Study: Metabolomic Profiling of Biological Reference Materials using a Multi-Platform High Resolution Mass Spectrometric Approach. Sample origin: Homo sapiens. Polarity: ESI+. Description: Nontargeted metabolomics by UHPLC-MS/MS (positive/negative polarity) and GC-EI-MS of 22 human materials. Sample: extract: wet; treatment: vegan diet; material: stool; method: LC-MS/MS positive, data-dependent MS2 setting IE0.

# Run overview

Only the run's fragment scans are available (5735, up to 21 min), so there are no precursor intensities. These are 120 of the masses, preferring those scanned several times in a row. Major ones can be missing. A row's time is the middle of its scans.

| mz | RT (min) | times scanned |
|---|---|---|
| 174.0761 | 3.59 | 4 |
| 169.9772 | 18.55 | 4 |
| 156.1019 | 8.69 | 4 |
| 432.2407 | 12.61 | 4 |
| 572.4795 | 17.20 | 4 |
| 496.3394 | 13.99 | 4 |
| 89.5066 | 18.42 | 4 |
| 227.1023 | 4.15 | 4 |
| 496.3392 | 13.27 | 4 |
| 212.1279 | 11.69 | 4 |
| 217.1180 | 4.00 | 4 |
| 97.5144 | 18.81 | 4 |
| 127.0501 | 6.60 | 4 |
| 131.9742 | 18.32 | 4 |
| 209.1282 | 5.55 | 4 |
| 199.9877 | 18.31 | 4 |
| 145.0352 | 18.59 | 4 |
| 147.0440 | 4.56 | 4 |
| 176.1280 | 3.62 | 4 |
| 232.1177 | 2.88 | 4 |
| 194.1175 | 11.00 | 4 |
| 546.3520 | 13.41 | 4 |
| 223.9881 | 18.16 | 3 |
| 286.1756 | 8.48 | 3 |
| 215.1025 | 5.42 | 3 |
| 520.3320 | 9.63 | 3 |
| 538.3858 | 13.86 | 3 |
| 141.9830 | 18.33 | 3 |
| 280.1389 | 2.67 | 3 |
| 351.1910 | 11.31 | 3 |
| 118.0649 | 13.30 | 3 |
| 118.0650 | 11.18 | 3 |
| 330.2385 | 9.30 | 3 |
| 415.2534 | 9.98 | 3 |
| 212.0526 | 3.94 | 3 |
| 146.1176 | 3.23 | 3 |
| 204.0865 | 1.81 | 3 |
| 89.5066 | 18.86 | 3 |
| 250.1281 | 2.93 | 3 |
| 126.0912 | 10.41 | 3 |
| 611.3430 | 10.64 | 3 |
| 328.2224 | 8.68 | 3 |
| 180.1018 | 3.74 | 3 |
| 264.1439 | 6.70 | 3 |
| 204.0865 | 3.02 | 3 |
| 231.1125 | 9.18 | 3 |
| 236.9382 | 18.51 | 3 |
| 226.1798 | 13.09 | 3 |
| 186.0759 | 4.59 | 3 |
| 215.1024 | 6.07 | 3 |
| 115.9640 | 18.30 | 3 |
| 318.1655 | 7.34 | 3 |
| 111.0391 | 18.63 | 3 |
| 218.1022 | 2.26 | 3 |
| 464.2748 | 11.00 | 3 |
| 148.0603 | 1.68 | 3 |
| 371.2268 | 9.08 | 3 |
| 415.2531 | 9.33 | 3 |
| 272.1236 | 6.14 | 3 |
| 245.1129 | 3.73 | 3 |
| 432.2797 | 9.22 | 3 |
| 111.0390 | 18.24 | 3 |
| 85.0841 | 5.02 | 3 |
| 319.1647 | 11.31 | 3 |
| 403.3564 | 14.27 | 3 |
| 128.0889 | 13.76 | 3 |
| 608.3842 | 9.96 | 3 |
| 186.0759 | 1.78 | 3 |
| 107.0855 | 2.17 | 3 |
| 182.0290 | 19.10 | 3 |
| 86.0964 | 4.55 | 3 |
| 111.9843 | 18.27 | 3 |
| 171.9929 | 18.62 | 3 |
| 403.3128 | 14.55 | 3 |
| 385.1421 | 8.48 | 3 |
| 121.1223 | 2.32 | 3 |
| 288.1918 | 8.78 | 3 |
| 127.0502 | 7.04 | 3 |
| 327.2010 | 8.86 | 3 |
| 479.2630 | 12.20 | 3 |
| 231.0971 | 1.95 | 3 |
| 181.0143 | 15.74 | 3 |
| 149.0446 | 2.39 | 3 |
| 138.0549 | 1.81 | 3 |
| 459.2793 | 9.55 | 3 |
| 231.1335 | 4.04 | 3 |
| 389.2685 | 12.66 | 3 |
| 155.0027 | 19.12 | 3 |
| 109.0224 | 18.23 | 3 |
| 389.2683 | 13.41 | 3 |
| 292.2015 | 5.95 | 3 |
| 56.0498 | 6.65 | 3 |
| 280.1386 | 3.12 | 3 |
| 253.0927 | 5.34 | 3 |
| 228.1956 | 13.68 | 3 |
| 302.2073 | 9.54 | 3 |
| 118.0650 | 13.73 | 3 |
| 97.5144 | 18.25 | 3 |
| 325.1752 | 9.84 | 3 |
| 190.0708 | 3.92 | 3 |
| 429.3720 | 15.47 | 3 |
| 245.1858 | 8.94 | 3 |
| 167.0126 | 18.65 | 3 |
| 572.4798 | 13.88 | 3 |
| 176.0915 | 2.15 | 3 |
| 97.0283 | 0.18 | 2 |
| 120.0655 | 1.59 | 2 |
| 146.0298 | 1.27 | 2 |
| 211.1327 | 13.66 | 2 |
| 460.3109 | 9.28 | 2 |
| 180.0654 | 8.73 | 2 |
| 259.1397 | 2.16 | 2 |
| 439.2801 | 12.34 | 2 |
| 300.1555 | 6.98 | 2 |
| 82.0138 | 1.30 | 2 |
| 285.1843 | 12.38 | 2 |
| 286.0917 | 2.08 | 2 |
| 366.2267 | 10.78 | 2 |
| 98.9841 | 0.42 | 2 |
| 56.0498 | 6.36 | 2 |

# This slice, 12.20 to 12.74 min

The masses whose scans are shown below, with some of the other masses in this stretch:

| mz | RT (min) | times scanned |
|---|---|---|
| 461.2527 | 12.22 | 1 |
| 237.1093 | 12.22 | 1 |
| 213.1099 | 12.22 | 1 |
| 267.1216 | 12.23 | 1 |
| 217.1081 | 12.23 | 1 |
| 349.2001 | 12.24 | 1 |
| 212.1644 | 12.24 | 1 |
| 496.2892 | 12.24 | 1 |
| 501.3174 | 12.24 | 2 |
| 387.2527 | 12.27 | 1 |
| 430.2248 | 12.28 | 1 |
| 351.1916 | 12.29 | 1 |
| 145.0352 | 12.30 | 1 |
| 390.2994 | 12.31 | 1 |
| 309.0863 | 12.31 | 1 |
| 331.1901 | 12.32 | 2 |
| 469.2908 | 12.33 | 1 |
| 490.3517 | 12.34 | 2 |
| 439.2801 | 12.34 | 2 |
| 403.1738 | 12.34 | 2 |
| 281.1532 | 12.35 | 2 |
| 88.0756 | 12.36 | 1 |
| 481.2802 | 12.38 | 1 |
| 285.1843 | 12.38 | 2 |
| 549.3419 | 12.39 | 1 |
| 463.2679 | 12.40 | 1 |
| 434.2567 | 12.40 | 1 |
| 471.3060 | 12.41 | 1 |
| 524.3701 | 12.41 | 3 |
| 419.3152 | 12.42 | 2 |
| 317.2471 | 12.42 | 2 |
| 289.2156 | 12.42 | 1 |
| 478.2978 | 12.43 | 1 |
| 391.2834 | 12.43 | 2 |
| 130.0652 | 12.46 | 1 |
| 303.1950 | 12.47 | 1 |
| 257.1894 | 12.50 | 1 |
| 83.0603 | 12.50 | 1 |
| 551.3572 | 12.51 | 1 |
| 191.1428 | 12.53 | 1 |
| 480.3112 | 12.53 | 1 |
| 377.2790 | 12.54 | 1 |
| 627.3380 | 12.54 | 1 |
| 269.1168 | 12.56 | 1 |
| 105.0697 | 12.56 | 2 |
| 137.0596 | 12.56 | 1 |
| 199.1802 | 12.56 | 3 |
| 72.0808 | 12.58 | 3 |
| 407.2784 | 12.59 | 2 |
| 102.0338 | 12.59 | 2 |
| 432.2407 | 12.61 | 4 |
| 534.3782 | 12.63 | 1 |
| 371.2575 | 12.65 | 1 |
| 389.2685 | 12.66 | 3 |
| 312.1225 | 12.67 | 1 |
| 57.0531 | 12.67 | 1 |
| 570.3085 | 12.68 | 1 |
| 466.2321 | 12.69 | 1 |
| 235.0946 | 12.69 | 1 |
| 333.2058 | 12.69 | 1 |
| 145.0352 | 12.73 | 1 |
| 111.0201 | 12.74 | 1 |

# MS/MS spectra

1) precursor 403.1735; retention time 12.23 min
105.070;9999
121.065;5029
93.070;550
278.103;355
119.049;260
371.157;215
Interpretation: Ion C22H27O7+, likely [M+H]+ of C22H26O7; structure open. Confidence 0.81.
Ranked candidates for C22H26O7 [M+H]+: Cc1ccc(C2OC3COC(c4ccc(CO)cc4)OC3C(C(O)CO)O2)cc1 (in silico) (15%) | none of these (85%)

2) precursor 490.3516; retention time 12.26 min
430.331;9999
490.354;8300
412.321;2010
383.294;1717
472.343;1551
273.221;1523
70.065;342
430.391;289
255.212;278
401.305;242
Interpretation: Fragments: 430.331 C27H44NO3+, 412.321 C27H42NO2+, 383.294 C26H39O2+. The ion is C29H48NO5+. Confidence 0.99. Likely class: Steroids and steroid derivatives.

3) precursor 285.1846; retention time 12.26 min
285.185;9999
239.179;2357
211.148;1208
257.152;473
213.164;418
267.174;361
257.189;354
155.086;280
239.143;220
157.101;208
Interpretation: Assigned ions: 239.179 C18H23+, 211.148 C16H19+. The ion is C19H25O2+. Confidence 1.00.

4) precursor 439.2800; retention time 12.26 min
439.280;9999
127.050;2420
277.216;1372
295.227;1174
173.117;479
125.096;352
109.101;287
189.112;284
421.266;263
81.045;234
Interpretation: Best ion formula, uncertain: C23H39N2O6+. Another ion of the same compound would help confirm this. Confidence 0.58.

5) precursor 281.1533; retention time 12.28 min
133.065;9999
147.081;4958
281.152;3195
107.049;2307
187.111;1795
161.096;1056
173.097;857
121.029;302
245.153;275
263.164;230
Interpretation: The ion is C19H21O2+. Confidence 1.00.

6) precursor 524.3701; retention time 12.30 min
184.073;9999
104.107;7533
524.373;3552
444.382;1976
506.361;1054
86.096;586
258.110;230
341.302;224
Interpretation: lysophosphatidylcholine; LPC 18:0; C26H54NO7P; [M+H]+. The spectrum gives chain length, not branching or attachment site.

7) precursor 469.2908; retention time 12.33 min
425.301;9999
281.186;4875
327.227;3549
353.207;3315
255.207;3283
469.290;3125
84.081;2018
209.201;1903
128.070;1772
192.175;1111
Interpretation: Neutral losses: CO2 to 425.301. Best ion formula, uncertain: C24H41N2O7+. Confidence 0.63.

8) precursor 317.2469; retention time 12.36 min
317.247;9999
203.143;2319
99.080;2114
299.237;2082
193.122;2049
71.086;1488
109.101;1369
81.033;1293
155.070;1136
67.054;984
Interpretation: Peaks explained: 299.237 C21H31O+, 203.143 C14H19O+, 193.122 C12H17O2+, 99.080 C6H11O+. The ion is C21H33O2+. Confidence 0.99.

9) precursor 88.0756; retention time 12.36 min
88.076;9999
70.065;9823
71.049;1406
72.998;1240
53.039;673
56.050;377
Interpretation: Ion C4H10NO+, likely [M+H]+ of C4H9NO; structure open. Confidence 0.96.
Ranked candidates for C4H9NO [M+H]+: 3-iminobutan-2-ol, CC(=N)C(C)O (10%) | 4-iminobutan-2-ol, CC(O)CC=N (8%) | 4-iminobutan-1-ol, N=CCCCO (5%) | none of these (77%)

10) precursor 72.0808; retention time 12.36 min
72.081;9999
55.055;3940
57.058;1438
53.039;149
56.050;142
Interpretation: Neutral losses: NH3 to 55.055. Ion C4H10N+, likely [M+H]+ of C4H9N; structure open. Confidence 0.92.
Ranked candidates: Pyrrolidine, C1CCNC1 as [M+H]+ (38%) | 1-amino-2-methylpropan-2-ol, CC(C)(O)CN as [M+H-H2O]+ (5%) | none of these (57%)

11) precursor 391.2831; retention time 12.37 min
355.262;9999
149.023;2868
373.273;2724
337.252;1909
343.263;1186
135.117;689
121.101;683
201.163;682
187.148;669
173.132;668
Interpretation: Assigned product ions: 373.273 C24H37O3+, 355.262 C24H35O2+, 337.252 C24H33O+, 149.023 C8H5O3+. The ion is C24H39O4+. Confidence 0.98. Likely class: Steroids and steroid derivatives.

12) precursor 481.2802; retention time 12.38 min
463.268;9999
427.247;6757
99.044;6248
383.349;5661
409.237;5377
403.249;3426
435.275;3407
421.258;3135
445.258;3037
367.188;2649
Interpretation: Neutral losses: CH2O2 to 435.275, C2H4O2 to 421.258. Fragments: 463.268 C26H39O7+, 427.247 C26H35O5+, 409.237 C26H33O4+, 99.044 C5H7O2+. Ion C26H41O8+, likely [M+H]+ of C26H40O8; structure open. Confidence 0.81.

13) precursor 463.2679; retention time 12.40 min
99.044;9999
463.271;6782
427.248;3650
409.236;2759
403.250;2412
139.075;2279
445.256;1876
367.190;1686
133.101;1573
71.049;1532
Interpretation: Comes out with scan 12, and together they fit one molecule, C26H40O8, as [M+H]+ there and [M+H-H2O]+ here. The ion is then C26H39O7+.

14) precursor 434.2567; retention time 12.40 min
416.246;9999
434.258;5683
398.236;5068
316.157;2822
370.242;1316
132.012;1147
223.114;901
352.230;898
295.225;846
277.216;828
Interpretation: Ion C21H40NO6S+, likely [M+H]+ of C21H39NO6S; structure open. Confidence 0.83.

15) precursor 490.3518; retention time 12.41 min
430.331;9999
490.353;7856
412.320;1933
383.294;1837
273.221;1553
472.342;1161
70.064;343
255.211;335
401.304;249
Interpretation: The ion is C29H48NO5+. Confidence 0.99. Likely class: Steroids and steroid derivatives.

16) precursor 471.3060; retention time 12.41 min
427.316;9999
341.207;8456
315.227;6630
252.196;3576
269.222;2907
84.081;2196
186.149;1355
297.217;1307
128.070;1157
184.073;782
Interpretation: Neutral losses: CO2 to 427.316. Ranked ion formulas (unconfirmed): C24H43N2O7+, score 0.84. Top candidate: [M+H]+ of C24H42N2O7. Under C24H43N2O7+: assigned ions: 427.316 C23H43N2O5+, 341.207 C17H29N2O5+, 315.227 C16H31N2O4+, 252.196 C15H26NO2+. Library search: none.

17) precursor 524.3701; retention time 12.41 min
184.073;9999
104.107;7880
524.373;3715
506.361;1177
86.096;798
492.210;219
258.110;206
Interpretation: lysophosphatidylcholine; LPC 18:0; C26H54NO7P; [M+H]+.

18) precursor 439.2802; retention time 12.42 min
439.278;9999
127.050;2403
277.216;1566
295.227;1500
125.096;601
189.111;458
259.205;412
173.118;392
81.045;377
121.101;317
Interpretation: Fragments with one fitting formula: 173.118 C9H17O3+, 127.050 C5H7N2O2+, 125.096 C8H13O+, 121.101 C9H13+, 81.045 C4H5N2+. Ranked ion formulas (unconfirmed): C23H39N2O6+, score 0.60. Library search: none.

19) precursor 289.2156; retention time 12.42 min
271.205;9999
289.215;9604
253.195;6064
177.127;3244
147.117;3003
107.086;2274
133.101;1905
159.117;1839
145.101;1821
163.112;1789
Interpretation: Peaks explained: 271.205 C19H27O+, 253.195 C19H25+, 177.127 C12H17O+, 147.117 C11H15+. The ion is C19H29O2+. Confidence 1.00.

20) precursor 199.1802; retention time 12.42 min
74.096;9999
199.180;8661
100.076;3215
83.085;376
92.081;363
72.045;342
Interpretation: Peaks explained: 100.076 C5H10NO+, 74.096 C4H12N+. Ion C11H23N2O+, likely [M+H]+ of C11H22N2O; structure open. Confidence 0.96. Likely class: Organic carbonic acids and derivatives.
Ranked candidates for C11H22N2O [M+H]+: 3-cyclohexyl-1,1-diethylurea, CCN(CC)C(=O)NC1CCCCC1 (20%) | none of these (80%)

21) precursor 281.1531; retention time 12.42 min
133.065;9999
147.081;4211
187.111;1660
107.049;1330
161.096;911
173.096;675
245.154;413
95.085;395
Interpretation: Assigned product ions: 187.111 C13H15O+, 173.096 C12H13O+, 161.096 C11H13O+, 147.081 C10H11O+, 133.065 C9H9O+, 107.049 C7H7O+. The ion is C19H21O2+. Confidence 1.00.

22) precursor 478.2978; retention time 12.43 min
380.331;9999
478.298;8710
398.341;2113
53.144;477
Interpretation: Neutral losses: SO3 to 398.341. Assigned ions: 398.341 C27H44NO+, 380.331 C27H42N+. Best ion formula, uncertain: C27H44NO4S+. Confidence 0.56.

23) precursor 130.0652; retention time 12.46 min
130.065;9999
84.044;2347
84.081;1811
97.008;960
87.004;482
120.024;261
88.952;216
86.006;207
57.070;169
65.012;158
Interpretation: Best ion formula, uncertain: C9H8N+. Possibly formed in the source.

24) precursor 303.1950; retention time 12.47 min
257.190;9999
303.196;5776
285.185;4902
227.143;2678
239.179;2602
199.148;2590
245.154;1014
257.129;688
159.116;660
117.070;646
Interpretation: The ion is C19H27O3+. Confidence 1.00.

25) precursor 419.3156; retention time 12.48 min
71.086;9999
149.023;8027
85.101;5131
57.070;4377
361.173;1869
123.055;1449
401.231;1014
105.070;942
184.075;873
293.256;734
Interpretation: Ion C26H43O4+, likely [M+H]+ of C26H42O4; structure open. Confidence 0.94. Likely class: Benzene and substituted derivatives.

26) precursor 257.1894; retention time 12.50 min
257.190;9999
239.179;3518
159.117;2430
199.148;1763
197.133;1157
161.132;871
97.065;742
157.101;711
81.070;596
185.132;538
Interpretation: The ion is C18H25O+. Confidence 1.00.

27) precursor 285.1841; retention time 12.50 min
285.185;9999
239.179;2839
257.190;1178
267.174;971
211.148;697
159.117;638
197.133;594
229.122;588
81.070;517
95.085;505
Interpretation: Assigned ions: 267.174 C19H23O+, 257.190 C18H25O+, 239.179 C18H23+, 211.148 C16H19+, 197.133 C15H17+, 159.117 C12H15+. The ion is C19H25O2+. Confidence 1.00.

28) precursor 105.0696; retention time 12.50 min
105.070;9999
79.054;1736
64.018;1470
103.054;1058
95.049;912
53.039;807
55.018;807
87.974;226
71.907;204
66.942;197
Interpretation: The ion is C8H9+.

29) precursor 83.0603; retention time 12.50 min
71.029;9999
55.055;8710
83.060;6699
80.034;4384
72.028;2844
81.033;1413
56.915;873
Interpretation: Ion C4H7N2+, likely [M+H]+ of C4H6N2; structure open.

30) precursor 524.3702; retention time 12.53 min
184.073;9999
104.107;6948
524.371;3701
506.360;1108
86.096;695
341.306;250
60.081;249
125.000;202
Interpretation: Fragments are those of a lysophosphatidylcholine. Mass fits LPC 18:0, C26H54NO7P, as [M+H]+.

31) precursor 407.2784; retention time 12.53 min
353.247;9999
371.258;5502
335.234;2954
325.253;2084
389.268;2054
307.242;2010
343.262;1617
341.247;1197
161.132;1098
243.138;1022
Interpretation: Level 3: C24H38O5 | [M+H]+ | 3-alpha-7-beta-12-keto or isomer | CC(CCC(=O)O)C1CCC2C3C(O)CC4CC(O)CCC4(C)C3CC(=O)C12C. Class: Lipids and lipid-like molecules > Steroids and steroid derivatives.

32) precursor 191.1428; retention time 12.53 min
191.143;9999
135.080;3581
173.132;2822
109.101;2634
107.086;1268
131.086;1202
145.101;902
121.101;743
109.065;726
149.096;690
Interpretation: The ion is C13H19O+. Confidence 1.00.
Ranked candidates for C13H18O [M+H]+: 4-(2,6,6-trimethylcyclohex-2-en-1-ylidene)but-3-en-2-one, CC(=O)C=C=C1C(C)=CCCC1(C)C (23%) | 4-(6,6-dimethyl-2-bicyclo[3.1.1]hept-2-enyl)but-3-en-2-one, CC(=O)C=CC1=CCC2CC1C2(C)C (8%) | none of these (69%)

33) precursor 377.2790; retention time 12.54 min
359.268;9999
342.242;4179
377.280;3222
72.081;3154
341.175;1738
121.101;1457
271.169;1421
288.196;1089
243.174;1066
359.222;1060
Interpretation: Best ion formula, uncertain: C22H37N2O3+. Confidence 0.63.

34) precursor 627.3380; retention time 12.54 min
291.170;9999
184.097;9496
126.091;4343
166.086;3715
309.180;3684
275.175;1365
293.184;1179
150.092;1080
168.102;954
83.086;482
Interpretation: Best ion formula, uncertain: C33H47N4O8+. Confidence 0.81. Likely class: Tetrapyrroles and derivatives.

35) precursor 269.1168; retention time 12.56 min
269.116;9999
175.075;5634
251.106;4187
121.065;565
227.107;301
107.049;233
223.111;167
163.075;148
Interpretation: The ion is C17H17O3+. Confidence 1.00.

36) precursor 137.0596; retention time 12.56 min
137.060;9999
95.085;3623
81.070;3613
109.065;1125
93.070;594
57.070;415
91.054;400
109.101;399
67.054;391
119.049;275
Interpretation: Neutral losses: CO to 109.065, CO2 to 93.070, CH2O2 to 91.054. The ion is C8H9O2+. Confidence 1.00.

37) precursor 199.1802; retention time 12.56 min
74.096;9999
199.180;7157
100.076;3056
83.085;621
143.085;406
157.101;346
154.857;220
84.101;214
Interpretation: Ion C11H23N2O+, likely [M+H]+ of C11H22N2O; structure open. Confidence 0.95. Likely class: Organic carbonic acids and derivatives.
Ranked candidates for C11H22N2O [M+H]+: 3-cyclohexyl-1,1-diethylurea, CCN(CC)C(=O)NC1CCCCC1 (20%) | none of these (80%)

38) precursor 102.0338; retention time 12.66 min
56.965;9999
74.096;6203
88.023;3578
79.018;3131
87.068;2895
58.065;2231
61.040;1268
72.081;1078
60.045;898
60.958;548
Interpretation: Formula: undetermined. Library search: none.

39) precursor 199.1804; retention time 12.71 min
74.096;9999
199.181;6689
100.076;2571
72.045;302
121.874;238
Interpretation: Fragments: 100.076 C5H10NO+, 74.096 C4H12N+. Ion C11H23N2O+, likely [M+H]+ of C11H22N2O; structure open. Confidence 0.95. Likely class: Organic carbonic acids and derivatives.
Ranked candidates for C11H22N2O [M+H]+: 3-cyclohexyl-1,1-diethylurea, CCN(CC)C(=O)NC1CCCCC1 (20%) | none of these (80%)

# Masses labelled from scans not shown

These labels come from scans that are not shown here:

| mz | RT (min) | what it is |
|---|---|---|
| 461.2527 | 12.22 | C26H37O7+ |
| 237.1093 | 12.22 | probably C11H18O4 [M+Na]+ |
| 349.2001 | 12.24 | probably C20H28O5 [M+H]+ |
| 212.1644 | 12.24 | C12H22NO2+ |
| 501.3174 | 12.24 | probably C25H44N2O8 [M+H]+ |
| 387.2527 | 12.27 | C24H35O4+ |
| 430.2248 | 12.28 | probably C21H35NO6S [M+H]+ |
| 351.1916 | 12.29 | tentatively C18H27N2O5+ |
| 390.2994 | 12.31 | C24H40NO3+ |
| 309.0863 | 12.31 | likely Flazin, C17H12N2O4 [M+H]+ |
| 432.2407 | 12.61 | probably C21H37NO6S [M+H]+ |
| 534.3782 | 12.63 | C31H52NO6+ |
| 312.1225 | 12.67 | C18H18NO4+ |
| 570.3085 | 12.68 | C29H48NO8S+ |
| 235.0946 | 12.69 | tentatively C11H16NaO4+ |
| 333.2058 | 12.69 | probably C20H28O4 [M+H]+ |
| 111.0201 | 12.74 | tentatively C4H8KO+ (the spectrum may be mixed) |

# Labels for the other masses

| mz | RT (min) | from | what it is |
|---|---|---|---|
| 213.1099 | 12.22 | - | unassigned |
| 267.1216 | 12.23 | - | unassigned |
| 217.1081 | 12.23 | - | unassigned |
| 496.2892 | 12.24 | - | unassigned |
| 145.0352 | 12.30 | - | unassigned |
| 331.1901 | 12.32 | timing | probably [M+H-H2O]+ of the molecule that gives 349.2001 (C20H28O5) |
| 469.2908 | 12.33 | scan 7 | tentatively C24H41N2O7+ |
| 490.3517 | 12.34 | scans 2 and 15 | C29H48NO5+ |
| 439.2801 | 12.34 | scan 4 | tentatively C23H39N2O6+ |
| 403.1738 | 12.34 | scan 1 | probably C22H26O7 [M+H]+ |
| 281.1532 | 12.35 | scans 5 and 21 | C19H21O2+ |
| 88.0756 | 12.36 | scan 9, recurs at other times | probably C4H9NO [M+H]+ (perhaps background, or a peak's tail) |
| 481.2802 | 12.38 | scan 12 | probably C26H40O8 [M+H]+ |
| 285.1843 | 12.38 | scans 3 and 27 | C19H25O2+ |
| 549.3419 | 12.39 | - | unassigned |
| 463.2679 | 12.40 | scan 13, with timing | probably [M+H-H2O]+ of the molecule that gives 481.2802 (C26H40O8) |
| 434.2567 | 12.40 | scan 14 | probably C21H39NO6S [M+H]+ |
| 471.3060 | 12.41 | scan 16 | unassigned |
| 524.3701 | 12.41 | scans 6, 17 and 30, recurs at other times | LPC 18:0, C26H54NO7P [M+H]+ (perhaps background, or a peak's tail) |
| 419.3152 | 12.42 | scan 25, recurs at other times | probably C26H42O4 [M+H]+ (perhaps background, or a peak's tail) |
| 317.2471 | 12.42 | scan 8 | C21H33O2+ |
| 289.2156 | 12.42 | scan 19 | C19H29O2+ |
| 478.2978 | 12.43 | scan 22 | tentatively C27H44NO4S+ |
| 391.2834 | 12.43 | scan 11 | C24H39O4+ |
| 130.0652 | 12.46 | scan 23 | tentatively C9H8N+ |
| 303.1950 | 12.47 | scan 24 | C19H27O3+ |
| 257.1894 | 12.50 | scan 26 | C18H25O+ |
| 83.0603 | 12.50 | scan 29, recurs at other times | probably C4H6N2 [M+H]+ (perhaps background, or a peak's tail) |
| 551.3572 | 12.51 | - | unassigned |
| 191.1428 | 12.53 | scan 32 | C13H19O+ |
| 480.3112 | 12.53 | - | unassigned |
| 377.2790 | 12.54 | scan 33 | tentatively C22H37N2O3+ |
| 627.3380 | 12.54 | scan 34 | tentatively C33H47N4O8+ |
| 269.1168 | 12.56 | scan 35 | C17H17O3+ |
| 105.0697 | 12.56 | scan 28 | probably C8H9+ |
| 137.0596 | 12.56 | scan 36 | C8H9O2+ |
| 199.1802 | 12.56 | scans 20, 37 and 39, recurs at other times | probably C11H22N2O [M+H]+ (perhaps background, or a peak's tail) |
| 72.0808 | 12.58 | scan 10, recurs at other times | probably C4H9N [M+H]+ (perhaps background, or a peak's tail) |
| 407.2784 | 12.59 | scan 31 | tentatively 3-alpha-7-beta-12-keto or an isomer, C24H38O5 [M+H]+ |
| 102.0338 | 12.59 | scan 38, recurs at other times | unassigned (perhaps background, or a peak's tail) |
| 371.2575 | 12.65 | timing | probably [M+H-2H2O]+ of the molecule that gives 407.2784 (tentatively 3-alpha-7-beta-12-keto or an isomer) |
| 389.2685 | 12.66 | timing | probably [M+H-H2O]+ of the molecule that gives 407.2784 (tentatively 3-alpha-7-beta-12-keto or an isomer) |
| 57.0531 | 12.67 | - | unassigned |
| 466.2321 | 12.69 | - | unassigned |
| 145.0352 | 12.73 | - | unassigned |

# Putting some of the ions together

- At 12.24 min, 2 masses probably come from one molecule, C20H28O5: 349.2001 [M+H]+ and 331.1901 [M+H-H2O]+.
- At 12.38 min, 2 masses probably come from one molecule, C26H40O8: 481.2802 [M+H]+ and 463.2679 [M+H-H2O]+.
- At 12.59 min, 3 masses probably come from one molecule, tentatively 3-alpha-7-beta-12-keto or an isomer (C24H38O5): 407.2784 [M+H]+, 389.2685 [M+H-H2O]+ and 371.2575 [M+H-2H2O]+.